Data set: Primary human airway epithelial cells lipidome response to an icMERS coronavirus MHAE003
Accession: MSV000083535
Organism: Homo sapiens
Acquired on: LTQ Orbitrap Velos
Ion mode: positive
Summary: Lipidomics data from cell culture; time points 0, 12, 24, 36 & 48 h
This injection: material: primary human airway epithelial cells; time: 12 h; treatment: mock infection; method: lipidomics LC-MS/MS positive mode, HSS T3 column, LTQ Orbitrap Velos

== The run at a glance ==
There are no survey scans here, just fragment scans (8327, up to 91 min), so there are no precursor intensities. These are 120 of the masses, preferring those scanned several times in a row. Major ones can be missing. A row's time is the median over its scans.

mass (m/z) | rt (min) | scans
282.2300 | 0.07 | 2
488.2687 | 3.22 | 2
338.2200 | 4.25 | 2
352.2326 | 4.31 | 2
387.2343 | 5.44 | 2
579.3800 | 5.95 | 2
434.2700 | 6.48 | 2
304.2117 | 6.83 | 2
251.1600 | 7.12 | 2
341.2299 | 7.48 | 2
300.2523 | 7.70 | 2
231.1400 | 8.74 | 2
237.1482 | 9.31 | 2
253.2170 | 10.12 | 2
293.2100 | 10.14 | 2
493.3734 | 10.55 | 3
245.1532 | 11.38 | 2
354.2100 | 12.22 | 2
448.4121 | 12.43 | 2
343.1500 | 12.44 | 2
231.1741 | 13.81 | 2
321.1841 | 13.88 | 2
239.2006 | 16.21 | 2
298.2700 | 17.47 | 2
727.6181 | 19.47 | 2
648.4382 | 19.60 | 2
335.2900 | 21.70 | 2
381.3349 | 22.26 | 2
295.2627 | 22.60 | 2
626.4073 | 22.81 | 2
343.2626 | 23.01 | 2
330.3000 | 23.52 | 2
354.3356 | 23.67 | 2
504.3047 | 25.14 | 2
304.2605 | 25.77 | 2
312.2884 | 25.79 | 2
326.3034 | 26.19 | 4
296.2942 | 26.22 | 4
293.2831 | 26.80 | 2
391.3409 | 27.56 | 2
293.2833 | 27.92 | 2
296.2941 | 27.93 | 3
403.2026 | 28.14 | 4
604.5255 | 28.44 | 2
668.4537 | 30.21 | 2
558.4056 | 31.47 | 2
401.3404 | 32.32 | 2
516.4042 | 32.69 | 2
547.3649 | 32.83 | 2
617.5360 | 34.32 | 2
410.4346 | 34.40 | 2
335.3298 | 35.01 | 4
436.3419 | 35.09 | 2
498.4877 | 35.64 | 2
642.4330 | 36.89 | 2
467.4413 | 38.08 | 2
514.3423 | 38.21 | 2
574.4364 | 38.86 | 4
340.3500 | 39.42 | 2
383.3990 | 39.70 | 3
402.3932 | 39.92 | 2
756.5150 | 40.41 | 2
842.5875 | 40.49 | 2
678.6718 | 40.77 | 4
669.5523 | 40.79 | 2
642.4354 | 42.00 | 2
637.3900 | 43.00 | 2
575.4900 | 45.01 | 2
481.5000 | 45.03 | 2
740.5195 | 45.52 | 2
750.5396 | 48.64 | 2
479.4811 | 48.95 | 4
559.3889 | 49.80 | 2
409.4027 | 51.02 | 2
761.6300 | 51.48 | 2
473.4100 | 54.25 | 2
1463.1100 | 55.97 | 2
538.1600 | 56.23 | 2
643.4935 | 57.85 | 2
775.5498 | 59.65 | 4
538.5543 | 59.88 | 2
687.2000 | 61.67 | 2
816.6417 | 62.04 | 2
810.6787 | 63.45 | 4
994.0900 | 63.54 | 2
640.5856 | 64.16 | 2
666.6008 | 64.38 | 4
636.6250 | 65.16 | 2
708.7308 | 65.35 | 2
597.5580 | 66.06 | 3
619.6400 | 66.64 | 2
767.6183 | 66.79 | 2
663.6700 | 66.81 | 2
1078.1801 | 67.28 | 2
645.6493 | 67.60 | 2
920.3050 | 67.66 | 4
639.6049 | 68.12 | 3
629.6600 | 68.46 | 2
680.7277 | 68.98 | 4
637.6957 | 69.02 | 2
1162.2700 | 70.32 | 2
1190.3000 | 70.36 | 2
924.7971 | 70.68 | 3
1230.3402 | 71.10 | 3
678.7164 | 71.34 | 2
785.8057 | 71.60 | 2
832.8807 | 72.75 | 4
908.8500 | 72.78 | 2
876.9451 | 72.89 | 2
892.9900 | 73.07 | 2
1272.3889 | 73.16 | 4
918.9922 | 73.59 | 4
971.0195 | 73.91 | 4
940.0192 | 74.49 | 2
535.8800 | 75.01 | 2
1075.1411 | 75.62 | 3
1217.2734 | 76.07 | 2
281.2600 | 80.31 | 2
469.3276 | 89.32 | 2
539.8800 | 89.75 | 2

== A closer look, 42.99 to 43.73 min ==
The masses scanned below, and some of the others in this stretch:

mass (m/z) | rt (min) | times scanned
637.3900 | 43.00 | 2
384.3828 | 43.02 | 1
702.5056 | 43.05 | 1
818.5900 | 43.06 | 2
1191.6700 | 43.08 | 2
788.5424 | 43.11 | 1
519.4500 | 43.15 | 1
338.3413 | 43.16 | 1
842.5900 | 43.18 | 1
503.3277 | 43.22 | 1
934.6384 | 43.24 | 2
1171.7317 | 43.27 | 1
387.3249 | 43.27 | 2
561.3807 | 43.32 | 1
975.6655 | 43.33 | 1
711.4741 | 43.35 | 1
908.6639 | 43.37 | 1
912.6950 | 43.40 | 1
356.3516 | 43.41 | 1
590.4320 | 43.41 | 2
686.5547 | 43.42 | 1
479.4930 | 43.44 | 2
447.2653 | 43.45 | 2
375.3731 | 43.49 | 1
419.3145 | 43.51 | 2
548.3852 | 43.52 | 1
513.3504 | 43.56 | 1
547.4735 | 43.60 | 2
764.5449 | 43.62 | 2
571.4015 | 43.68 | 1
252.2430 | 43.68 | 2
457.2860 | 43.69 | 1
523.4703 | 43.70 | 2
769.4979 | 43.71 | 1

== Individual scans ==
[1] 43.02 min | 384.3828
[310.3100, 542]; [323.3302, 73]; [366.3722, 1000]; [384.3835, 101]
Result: Precursor loses H2O to 366.3722. A weak lead: NAE 22:0, C24H49NO2, [M+H]+. (p = 0.52)

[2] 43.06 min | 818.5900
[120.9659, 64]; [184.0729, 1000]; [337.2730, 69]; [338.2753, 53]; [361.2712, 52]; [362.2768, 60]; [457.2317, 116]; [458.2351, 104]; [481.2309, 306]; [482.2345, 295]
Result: Best ion formula, uncertain: C44H85NO10P+. (p = 0.58)

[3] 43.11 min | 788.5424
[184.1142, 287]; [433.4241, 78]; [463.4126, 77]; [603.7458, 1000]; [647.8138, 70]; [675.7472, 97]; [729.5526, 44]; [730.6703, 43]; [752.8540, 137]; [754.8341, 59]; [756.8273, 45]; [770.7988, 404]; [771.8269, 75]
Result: Best ion formula, uncertain: C42H79NO10P+. Much of the strong signal is not assigned to this ion.

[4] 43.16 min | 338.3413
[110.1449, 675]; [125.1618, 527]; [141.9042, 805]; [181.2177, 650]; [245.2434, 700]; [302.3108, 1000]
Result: Best ion formula, uncertain: C22H44NO+. A better scan would help confirm this. Much of the strong signal is not assigned to this ion.

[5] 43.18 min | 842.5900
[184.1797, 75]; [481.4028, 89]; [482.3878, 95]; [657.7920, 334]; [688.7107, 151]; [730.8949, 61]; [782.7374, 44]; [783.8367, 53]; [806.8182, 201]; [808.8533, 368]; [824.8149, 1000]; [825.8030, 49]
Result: Best ion formula, uncertain: C46H85NO10P+. A better scan would help confirm this. Much of the strong signal is not assigned to this ion.

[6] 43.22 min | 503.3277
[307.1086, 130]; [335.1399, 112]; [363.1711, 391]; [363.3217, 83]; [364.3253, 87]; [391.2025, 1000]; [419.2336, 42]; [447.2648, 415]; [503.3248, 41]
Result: Precursor loses C4H8 to 447.2648. [M+H]+ of C30H47O4P; best candidate, uncertain: bis(2,4-ditert-butylphenyl) ethyl phosphate, CCOP(=O)(Oc1ccc(C(C)(C)C)cc1C(C)(C)C)Oc1ccc(C(C)(C)C)cc1C(C)(C)C. (p = 0.64). Likely class: Organic phosphoric acids and derivatives.
Chance of each structure for C30H47O4P [M+H]+: bis(2,4-ditert-butylphenyl) ethyl phosphate, CCOP(=O)(Oc1ccc(C(C)(C)C)cc1C(C)(C)C)Oc1ccc(C(C)(C)C)cc1C(C)(C)C, p=0.64; something else, p=0.36

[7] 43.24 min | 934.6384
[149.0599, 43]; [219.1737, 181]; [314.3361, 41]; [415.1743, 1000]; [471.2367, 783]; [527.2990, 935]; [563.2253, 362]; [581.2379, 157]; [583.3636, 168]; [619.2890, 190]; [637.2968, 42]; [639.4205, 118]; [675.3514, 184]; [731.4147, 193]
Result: [M+NH4]+ of C56H84O10; best candidate, uncertain: CC(C)(C)c1cc(CCC(=O)OCC(CO)(COC(=O)CCc2cc(C(C)(C)C)c(O)c(C(C)(C)C)c2)COC(=O)CCc2cc(C(C)(C)C)c(O)c(C(C)(C)C)c2)cc(C(C)(C)C)c1O. (p = 0.69).
Chance of each structure for C56H84O10 [M+NH4]+: CC(C)(C)c1cc(CCC(=O)OCC(CO)(COC(=O)CCc2cc(C(C)(C)C)c(O)c(C(C)(C)C)c2)COC(=O)CCc2cc(C(C)(C)C)c(O)c(C(C)(C)C)c2)cc(C(C)(C)C)c1O, p=0.69; something else, p=0.31

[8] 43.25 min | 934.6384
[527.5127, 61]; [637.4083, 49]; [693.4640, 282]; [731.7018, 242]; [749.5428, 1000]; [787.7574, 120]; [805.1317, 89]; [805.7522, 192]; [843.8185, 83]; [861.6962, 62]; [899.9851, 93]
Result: Best ion formula, uncertain: C56H88NO10+. A better scan would help confirm this. (p = 0.80)

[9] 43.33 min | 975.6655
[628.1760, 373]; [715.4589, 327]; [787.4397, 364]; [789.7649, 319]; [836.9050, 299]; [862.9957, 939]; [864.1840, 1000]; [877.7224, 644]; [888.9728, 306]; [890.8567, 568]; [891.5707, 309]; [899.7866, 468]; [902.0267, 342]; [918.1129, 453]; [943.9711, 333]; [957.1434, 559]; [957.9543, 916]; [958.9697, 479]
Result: Best ion formula, uncertain: C58H91N2O10+. Another ion of the same compound would help confirm this. Much of the strong signal is not assigned to this ion.

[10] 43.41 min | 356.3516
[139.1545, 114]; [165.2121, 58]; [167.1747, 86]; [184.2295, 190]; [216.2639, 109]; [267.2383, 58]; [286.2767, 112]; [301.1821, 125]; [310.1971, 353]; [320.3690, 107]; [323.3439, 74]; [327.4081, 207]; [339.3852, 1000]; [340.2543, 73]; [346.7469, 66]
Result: Best ion formula, uncertain: C22H46NO2+. Much of the strong signal is not assigned to this ion.

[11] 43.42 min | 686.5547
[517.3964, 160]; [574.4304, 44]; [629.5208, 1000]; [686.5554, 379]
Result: Tentative formulas, best first: C39H76NO8+, score 0.64. If right, neutral C39H75NO8, [M+H]+. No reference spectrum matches.

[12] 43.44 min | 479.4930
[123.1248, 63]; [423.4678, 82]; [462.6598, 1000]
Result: The ion is C31H63N2O+. A better scan would help confirm this. Much of the strong signal is not assigned to this ion.

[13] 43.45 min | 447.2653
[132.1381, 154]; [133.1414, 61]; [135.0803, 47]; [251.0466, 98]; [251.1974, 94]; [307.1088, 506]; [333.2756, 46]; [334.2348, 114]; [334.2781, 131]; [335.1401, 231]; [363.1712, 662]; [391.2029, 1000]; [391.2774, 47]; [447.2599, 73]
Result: Precursor loses C4H8 to 391.2029. Ion C26H40O4P+, likely [M+H]+ of C26H39O4P; structure open. (p = 0.81)

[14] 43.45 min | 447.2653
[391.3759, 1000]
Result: Best ion formula, uncertain: C26H40O4P+. A better scan would help confirm this. Much of the strong signal is not assigned to this ion.

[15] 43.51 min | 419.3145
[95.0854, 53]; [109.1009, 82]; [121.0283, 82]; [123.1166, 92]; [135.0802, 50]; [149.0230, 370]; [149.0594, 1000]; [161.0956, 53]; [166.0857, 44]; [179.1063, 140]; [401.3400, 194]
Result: Ion C26H43O4+, likely [M+H]+ of C26H42O4; structure open. (p = 0.87)

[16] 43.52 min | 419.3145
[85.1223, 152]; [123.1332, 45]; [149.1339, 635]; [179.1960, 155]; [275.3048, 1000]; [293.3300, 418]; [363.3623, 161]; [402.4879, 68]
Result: The ion is C26H43O4+. A better scan would help confirm this. Much of the strong signal is not assigned to this ion.

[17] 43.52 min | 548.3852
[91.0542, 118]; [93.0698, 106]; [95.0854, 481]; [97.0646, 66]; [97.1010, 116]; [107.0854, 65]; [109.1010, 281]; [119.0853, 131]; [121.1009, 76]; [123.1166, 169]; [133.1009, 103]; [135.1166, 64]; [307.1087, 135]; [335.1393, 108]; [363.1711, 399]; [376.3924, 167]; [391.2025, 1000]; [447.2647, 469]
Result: By mass alone: 123.1166 C9H15+, 119.0853 C9H11+, 109.1010 C8H13+, 95.0854 C7H11+, 91.0542 C7H7+. Tentative formulas, best first: C32H55NO4P+, score 0.18. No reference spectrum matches.

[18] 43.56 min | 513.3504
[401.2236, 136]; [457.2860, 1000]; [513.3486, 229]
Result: Best ion formula, uncertain: C32H50O3P+. (p = 0.72).
Chance of each structure for C32H49O3P [M+H]+: CC(C)COp1oc2c(C(C)(C)C)cc(C(C)(C)C)cc2c2cc(C(C)(C)C)cc(C(C)(C)C)c2o1, p=0.12; CCCCOp1oc2c(C(C)(C)C)cc(C(C)(C)C)cc2c2cc(C(C)(C)C)cc(C(C)(C)C)c2o1 (in silico), p=0.08; CC(C)COp1oc2c(CC(C)C)cc(CC(C)C)cc2c2cc(CC(C)C)cc(CC(C)C)c2o1, p=0.04; something else, p=0.76

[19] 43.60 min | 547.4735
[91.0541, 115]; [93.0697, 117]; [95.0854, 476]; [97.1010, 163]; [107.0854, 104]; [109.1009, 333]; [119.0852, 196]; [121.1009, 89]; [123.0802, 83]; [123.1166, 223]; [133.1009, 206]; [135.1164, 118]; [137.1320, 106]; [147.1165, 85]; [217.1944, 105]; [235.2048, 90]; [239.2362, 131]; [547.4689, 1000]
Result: Best ion formula, uncertain: C35H63O4+.

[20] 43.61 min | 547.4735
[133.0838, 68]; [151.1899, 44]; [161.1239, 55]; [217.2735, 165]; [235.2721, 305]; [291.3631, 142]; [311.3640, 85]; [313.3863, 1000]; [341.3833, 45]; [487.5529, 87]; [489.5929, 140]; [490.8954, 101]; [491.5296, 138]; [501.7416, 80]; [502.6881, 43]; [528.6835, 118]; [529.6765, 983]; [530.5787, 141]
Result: Best ion formula, uncertain: C35H63O4+. A better scan would help confirm this. Much of the strong signal is not assigned to this ion.

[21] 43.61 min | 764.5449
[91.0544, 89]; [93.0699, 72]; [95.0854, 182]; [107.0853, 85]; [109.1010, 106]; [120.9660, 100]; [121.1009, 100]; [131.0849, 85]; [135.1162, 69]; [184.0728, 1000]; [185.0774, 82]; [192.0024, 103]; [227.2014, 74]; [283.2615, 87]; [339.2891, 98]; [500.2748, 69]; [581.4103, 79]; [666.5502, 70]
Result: A weak lead: PS 34:0, C40H78NO10P, [M+H]+. A better scan would help confirm this. (p = 0.67)

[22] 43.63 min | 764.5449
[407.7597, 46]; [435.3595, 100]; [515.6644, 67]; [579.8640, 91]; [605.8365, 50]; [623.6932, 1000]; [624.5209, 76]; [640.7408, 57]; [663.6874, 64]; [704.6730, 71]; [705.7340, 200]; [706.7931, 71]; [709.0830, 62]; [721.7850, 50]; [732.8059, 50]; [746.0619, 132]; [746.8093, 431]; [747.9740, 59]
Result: Best ion formula, uncertain: C40H79NO10P+. A better scan would help confirm this. Much of the strong signal is not assigned to this ion.

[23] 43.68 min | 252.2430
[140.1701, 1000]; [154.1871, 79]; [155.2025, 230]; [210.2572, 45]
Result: The ion is C15H30N3+. A better scan would help confirm this. Much of the strong signal is not assigned to this ion.

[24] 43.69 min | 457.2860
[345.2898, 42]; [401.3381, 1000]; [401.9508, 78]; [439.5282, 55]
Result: Best ion formula, uncertain: C28H42O3P+. A better scan would help confirm this. Much of the strong signal is not assigned to this ion.

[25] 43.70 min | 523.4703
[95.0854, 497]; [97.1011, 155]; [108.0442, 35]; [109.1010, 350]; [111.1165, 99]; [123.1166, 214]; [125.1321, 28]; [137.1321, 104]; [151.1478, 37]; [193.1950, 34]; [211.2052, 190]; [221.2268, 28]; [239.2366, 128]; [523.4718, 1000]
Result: Best ion formula, uncertain: C33H63O4+.

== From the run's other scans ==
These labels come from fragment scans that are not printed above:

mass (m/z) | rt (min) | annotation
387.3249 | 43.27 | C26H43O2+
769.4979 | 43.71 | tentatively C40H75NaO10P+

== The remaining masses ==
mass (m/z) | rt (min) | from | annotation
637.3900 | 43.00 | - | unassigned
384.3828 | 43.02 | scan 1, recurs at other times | tentatively NAE 22:0, C24H49NO2 [M+H]+ (perhaps background, or a peak's tail)
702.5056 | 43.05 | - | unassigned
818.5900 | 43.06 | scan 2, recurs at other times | tentatively C44H85NO10P+ (perhaps background, or a peak's tail)
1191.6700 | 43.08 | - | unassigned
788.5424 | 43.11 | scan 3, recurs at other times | tentatively C42H79NO10P+ (the spectrum may be mixed) (perhaps background, or a peak's tail)
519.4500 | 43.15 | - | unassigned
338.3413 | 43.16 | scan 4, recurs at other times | tentatively C22H44NO+ (the spectrum may be mixed) (perhaps background, or a peak's tail)
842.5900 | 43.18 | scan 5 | tentatively C46H85NO10P+ (the spectrum may be mixed)
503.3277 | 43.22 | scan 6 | tentatively bis(2,4-ditert-butylphenyl) ethyl phosphate, C30H47O4P [M+H]+, usually a lab contaminant
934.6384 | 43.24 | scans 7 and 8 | tentatively CC(C)(C)c1cc(CCC(=O)OCC(CO)(COC(=O)CCc2cc(C(C)(C)C)c(O)c(C(C)(C)C)c2)COC(=O)CCc2cc(C(C)(C)C)c(O)c(C(C)(C)C)c2)cc(C(C)(C)C)c1O, C56H84O10 [M+NH4]+, usually a lab contaminant
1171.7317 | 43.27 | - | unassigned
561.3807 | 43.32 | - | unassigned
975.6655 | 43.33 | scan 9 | tentatively C58H91N2O10+ (the spectrum may be mixed)
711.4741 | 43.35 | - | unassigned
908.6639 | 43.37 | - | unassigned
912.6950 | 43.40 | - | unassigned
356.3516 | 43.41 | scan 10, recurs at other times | tentatively C22H46NO2+ (the spectrum may be mixed) (perhaps background, or a peak's tail)
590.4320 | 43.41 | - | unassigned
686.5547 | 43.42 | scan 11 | unassigned
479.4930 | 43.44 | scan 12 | probably C31H63N2O+ (the spectrum may be mixed)
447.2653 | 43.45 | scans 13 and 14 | probably C26H39O4P [M+H]+
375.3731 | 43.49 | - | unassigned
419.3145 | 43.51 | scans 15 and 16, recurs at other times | probably C26H42O4 [M+H]+ (perhaps background, or a peak's tail)
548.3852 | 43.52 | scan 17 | unassigned
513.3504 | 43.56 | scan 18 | tentatively C32H50O3P+
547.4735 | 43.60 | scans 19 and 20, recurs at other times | tentatively C35H63O4+ (perhaps background, or a peak's tail)
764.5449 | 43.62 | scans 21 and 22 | tentatively PS 34:0, C40H78NO10P [M+H]+
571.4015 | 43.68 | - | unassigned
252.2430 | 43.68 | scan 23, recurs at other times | probably C15H30N3+ (the spectrum may be mixed) (perhaps background, or a peak's tail)
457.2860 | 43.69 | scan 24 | tentatively C28H42O3P+ (the spectrum may be mixed)
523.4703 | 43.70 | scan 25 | tentatively C33H63O4+